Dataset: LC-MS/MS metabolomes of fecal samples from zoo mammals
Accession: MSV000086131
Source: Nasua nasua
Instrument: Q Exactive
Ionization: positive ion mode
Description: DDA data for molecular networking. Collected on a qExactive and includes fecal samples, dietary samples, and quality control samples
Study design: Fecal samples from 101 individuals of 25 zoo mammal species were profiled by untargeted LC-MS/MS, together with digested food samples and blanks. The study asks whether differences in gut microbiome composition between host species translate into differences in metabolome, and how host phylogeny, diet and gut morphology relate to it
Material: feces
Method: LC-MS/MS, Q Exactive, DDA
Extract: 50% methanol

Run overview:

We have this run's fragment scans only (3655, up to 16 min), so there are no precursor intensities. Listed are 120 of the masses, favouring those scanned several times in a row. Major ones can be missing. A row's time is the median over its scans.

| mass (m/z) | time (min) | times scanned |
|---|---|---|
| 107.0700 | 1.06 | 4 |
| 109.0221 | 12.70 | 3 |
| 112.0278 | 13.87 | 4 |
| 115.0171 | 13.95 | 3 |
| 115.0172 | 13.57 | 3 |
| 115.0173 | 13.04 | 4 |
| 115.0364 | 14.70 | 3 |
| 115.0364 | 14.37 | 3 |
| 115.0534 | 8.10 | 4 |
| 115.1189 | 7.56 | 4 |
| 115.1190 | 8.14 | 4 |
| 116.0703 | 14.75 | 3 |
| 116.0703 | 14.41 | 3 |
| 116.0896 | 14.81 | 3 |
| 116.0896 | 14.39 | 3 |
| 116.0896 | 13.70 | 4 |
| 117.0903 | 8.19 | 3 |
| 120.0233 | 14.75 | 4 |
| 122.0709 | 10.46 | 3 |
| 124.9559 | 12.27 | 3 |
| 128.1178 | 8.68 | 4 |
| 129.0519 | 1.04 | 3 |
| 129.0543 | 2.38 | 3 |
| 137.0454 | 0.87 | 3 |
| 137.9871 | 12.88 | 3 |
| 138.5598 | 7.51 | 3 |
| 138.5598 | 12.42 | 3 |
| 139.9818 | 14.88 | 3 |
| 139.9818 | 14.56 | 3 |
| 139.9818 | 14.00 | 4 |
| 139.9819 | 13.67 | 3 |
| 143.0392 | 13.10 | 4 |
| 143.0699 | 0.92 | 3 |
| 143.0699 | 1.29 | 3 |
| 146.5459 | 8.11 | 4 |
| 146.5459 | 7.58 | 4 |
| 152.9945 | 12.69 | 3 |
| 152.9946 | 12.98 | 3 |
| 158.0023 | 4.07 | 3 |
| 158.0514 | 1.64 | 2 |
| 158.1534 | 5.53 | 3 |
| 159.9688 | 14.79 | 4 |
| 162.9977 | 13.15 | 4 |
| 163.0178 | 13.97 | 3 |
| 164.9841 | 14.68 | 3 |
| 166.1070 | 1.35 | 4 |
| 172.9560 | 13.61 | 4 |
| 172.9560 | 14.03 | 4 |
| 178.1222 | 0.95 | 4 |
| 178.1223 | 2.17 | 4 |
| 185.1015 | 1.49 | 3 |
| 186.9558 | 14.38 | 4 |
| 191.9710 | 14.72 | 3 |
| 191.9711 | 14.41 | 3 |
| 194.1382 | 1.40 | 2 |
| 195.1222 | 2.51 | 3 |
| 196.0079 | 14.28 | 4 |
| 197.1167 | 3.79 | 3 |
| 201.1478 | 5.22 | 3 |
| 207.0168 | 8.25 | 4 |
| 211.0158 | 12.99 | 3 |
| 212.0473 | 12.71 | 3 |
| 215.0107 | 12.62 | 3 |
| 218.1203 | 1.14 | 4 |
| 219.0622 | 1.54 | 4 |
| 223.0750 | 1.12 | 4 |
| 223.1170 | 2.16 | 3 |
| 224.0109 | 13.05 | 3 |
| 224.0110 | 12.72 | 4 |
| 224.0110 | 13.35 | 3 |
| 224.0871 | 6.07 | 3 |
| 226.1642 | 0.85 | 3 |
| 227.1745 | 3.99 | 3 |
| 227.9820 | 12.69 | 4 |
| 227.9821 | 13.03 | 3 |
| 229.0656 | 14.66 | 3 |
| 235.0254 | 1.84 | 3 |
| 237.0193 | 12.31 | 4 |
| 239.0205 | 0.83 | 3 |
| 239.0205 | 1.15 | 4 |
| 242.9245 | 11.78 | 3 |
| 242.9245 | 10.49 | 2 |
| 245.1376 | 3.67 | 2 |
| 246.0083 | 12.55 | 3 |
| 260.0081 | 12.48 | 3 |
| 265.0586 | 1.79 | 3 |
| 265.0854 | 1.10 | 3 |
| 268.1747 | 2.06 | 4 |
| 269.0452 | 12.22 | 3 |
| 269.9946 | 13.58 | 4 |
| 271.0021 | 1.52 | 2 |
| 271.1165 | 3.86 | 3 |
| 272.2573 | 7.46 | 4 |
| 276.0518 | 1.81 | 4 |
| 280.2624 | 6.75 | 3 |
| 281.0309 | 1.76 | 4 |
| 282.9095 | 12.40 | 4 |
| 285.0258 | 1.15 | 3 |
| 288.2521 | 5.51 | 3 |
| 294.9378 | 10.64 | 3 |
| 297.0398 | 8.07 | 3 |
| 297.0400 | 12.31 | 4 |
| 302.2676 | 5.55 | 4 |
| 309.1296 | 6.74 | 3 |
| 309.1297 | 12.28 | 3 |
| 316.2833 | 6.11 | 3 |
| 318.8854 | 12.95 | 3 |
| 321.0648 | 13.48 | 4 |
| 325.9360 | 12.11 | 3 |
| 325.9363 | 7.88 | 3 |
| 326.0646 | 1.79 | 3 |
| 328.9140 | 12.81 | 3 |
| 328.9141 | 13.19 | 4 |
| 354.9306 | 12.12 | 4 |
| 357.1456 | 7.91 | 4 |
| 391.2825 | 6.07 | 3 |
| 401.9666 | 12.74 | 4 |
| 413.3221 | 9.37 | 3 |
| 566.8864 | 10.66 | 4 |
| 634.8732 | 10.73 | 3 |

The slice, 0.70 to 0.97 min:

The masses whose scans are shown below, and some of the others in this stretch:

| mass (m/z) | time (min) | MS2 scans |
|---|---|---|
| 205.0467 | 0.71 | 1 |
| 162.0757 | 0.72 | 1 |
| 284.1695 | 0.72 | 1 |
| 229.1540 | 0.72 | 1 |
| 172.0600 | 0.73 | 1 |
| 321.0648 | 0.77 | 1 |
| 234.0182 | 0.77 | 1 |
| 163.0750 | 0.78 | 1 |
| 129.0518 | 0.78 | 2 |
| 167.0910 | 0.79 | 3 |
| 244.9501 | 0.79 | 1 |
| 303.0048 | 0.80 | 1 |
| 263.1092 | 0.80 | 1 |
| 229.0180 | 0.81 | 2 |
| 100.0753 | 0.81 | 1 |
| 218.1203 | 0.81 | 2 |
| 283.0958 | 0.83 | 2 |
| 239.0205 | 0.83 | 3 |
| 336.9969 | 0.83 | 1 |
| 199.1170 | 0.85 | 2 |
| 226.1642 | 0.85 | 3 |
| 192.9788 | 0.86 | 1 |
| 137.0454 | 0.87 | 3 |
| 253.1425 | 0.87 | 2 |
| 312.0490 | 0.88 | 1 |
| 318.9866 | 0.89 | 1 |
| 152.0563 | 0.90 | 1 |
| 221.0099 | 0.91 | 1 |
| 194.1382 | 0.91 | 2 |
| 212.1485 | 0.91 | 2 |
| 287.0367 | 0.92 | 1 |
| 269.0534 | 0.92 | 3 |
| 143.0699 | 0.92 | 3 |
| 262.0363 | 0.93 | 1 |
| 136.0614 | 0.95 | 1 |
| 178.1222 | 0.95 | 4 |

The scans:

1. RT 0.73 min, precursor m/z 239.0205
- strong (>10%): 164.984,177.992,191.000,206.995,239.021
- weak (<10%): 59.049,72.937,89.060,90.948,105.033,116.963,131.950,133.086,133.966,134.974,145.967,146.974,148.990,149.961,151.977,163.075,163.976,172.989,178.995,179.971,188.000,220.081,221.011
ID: Reads as iron adduct ion (FeC6H15O6+).

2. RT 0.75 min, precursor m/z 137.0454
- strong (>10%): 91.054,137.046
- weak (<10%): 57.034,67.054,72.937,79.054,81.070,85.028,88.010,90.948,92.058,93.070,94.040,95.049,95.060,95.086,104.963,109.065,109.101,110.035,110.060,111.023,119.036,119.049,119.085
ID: Composition C5H5N4O+; not identified further.

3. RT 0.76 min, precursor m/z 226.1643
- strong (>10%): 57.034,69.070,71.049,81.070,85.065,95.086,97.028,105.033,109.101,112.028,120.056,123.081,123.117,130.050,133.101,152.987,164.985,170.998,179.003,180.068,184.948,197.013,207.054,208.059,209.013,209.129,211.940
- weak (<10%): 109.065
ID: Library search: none. Formula: undetermined. Low-mass fragments fit 123.117 C9H15+, 109.101 C8H13+, 95.086 C7H11+, 81.070 C6H9+, 69.070 C5H9+.

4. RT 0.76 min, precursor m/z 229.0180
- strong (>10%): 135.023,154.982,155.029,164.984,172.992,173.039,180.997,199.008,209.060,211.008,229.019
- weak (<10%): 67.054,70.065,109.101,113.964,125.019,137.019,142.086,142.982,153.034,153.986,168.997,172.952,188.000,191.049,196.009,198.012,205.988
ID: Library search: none. Formula: undetermined. Mass differences fit H2O to 211.008, CH2O to 199.008.

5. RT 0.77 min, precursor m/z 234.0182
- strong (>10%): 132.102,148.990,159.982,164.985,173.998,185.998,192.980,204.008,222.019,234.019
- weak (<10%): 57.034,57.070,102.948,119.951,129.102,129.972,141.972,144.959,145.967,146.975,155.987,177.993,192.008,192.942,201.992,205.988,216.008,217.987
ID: Reads as iron adduct ion (FeC7H14O5+).

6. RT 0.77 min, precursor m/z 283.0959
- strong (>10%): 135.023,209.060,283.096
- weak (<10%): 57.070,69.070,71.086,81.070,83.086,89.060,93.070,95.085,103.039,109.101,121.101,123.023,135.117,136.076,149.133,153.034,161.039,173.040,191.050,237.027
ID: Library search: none. Tentative formulas, best first: C17H15O4+, score 0.59.

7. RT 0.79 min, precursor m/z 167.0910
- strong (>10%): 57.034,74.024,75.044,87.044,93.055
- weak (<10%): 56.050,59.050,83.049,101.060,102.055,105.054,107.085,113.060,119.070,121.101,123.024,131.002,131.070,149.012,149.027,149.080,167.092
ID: [M+H]+ of C6H14O5, probably Diglycerol, OCC(O)COCC(O)CO. Class: Glycerolipids.
Ranked candidates for C6H14O5 [M+H]+: Diglycerol, OCC(O)COCC(O)CO: 75%; something else: 25%
Peak formulas, by exact mass: 57.034: C3H5O+; 59.050: C3H7O+; 75.044: C3H7O2+ (C3H8O3 lost); 87.044: C4H7O2+; 93.055: C3H9O3+ (C3H6O2 lost); 101.060: C5H9O2+; 119.070: C5H11O3+ (CH4O2 lost); 131.070: C6H11O3+ (2 H2O lost); 149.080: C6H13O4+ (H2O lost); 167.092: C6H15O5+ precursor

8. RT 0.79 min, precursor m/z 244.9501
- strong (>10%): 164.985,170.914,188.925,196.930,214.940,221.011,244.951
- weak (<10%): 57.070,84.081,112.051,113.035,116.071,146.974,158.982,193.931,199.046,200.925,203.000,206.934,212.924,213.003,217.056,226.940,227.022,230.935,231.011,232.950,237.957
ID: Reads as inorganic or metal-containing ion.

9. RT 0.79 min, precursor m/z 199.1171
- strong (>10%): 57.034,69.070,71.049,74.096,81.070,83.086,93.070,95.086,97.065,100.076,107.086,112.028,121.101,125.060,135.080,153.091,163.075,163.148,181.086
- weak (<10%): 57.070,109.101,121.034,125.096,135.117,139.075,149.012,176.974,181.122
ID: Composition C7H19O6+; not identified further. This ion alone may not settle the call. Much of the strong signal is not assigned to this ion.

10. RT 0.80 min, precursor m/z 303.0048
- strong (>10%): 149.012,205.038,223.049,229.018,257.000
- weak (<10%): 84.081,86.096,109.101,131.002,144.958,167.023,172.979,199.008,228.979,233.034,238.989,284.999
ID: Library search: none. Formula: undetermined. Mass differences fit CH2O2 to 257.000, SO3 to 223.049.

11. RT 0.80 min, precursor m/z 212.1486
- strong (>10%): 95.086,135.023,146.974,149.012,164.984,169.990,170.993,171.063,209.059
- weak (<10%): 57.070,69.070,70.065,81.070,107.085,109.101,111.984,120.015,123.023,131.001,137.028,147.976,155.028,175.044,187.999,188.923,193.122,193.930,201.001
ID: Tentative composition C8H22NO5+. This ion alone may not settle the call. Much of the strong signal is not assigned to this ion.

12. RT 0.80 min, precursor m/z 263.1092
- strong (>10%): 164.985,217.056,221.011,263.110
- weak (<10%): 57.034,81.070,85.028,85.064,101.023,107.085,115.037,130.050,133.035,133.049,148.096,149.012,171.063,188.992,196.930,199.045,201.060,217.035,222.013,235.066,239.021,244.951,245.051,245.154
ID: Composition C9H20NaO7+; not identified further. A better scan would help confirm this.

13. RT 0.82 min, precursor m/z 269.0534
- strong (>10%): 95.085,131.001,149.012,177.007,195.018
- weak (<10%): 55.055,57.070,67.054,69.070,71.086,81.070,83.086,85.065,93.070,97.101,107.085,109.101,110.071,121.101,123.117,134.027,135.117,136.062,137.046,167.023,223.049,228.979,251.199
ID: Reads as metal adduct ion. A better scan would help confirm this.

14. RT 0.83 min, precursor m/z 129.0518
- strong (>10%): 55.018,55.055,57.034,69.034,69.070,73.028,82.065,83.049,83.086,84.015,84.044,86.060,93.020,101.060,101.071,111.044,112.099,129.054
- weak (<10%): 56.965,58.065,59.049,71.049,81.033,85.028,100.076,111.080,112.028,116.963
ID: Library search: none. Formula: undetermined. Low-mass fragments fit 85.028 C4H5O2+, 84.044 C4H6NO+, 73.028 C3H5O2+, 59.049 C3H7O+, 57.034 C3H5O+, 55.018 C3H3O+. Possible markers: 84.044 (glutamate or glutamine fragment).

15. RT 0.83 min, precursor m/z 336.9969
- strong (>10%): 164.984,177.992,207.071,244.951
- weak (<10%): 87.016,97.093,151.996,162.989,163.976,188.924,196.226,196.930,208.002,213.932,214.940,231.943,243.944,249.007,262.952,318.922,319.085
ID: Reads as inorganic or metal-containing ion.

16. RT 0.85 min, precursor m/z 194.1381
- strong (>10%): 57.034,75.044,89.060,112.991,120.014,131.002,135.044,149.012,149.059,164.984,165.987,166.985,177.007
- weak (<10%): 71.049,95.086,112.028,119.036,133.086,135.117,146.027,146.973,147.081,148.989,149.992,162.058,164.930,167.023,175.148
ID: Tentative composition C8H20NO4+. Much of the strong signal is not assigned to this ion.

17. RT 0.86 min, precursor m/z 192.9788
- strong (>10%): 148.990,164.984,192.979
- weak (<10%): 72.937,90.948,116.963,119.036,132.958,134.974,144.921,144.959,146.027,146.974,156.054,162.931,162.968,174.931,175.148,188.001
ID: Reads as inorganic or metal-containing ion.

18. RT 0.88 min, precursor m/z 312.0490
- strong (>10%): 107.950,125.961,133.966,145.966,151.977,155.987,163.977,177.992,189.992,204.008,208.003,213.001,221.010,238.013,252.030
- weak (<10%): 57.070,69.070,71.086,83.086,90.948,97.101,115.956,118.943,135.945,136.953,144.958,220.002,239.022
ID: Reads as iron adduct ion (FeC9H20O8+).

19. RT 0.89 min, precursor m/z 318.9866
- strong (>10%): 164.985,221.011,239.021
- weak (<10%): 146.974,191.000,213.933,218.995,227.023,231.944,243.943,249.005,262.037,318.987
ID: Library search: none. Tentative formulas, best first: C11H9Cl2N2O5+, score 0.10; C9H9N2O7P2+, score 0.09. Mass differences fit HPO3 to 239.021, H3PO4 to 221.011.

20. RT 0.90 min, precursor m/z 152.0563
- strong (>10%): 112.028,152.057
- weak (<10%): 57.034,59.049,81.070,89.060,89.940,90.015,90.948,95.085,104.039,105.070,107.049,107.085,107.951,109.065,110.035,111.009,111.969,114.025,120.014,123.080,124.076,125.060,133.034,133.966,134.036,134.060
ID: Tentative composition C5H6N5O+. A better scan would help confirm this.

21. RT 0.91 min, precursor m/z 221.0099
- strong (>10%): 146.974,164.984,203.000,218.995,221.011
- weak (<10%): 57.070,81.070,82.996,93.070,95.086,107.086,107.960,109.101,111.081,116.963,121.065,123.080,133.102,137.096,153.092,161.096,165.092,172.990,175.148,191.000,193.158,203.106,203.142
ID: Reads as iron adduct ion (FeC6H13O5+).

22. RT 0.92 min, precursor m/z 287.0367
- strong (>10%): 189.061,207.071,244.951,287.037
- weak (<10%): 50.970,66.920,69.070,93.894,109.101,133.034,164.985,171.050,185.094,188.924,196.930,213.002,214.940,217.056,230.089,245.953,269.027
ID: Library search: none. Formula: undetermined. Mass differences fit HPO3 to 207.071, H3PO4 to 189.061.

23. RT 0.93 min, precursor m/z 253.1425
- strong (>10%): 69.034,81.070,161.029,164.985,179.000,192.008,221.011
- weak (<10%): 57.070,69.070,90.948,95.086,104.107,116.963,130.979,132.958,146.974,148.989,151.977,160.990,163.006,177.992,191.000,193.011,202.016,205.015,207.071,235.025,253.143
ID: Tentative composition C14H21O4+. This spectrum alone may not be enough to confirm it. Much of the strong signal is not assigned to this ion.

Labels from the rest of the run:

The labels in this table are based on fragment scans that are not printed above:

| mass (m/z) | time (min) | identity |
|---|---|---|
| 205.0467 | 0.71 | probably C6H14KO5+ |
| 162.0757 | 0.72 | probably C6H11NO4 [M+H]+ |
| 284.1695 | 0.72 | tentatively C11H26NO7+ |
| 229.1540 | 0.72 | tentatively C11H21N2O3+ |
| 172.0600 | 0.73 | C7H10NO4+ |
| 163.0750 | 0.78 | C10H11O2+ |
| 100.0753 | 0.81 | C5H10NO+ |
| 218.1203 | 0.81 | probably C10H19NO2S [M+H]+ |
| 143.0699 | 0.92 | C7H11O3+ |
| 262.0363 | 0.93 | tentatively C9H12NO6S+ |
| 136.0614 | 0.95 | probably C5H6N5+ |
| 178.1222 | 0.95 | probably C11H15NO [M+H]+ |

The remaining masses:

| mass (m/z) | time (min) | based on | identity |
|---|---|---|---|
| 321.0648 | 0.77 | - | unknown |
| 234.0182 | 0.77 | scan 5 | probably an iron adduct ion |
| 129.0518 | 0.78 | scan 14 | unknown |
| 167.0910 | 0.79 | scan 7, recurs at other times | likely Diglycerol, C6H14O5 [M+H]+ (perhaps background, or a peak's tail) |
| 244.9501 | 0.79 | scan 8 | probably an inorganic or metal-containing ion |
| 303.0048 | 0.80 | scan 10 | unknown |
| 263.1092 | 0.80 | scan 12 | probably C9H20NaO7+ |
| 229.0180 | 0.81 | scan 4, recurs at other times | unknown (perhaps background, or a peak's tail) |
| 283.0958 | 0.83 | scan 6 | unknown |
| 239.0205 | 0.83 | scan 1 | probably an iron adduct ion |
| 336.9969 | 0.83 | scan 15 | probably an inorganic or metal-containing ion |
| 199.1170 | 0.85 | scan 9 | probably C7H19O6+ (the spectrum may be mixed) |
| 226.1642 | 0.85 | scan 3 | unknown |
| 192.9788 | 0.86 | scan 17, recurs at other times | probably an inorganic or metal-containing ion (perhaps background, or a peak's tail) |
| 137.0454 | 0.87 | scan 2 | probably C5H5N4O+ |
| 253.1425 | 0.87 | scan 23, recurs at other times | tentatively C14H21O4+ (the spectrum may be mixed) (perhaps background, or a peak's tail) |
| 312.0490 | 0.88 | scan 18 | probably an iron adduct ion |
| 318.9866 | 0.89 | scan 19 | unknown |
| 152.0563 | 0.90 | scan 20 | tentatively C5H6N5O+ |
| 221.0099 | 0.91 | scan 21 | probably an iron adduct ion |
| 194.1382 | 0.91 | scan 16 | tentatively C8H20NO4+ (the spectrum may be mixed) |
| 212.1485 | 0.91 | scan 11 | tentatively C8H22NO5+ (the spectrum may be mixed) |
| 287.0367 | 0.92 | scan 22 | unknown |
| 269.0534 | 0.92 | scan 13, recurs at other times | probably a metal adduct ion (perhaps background, or a peak's tail) |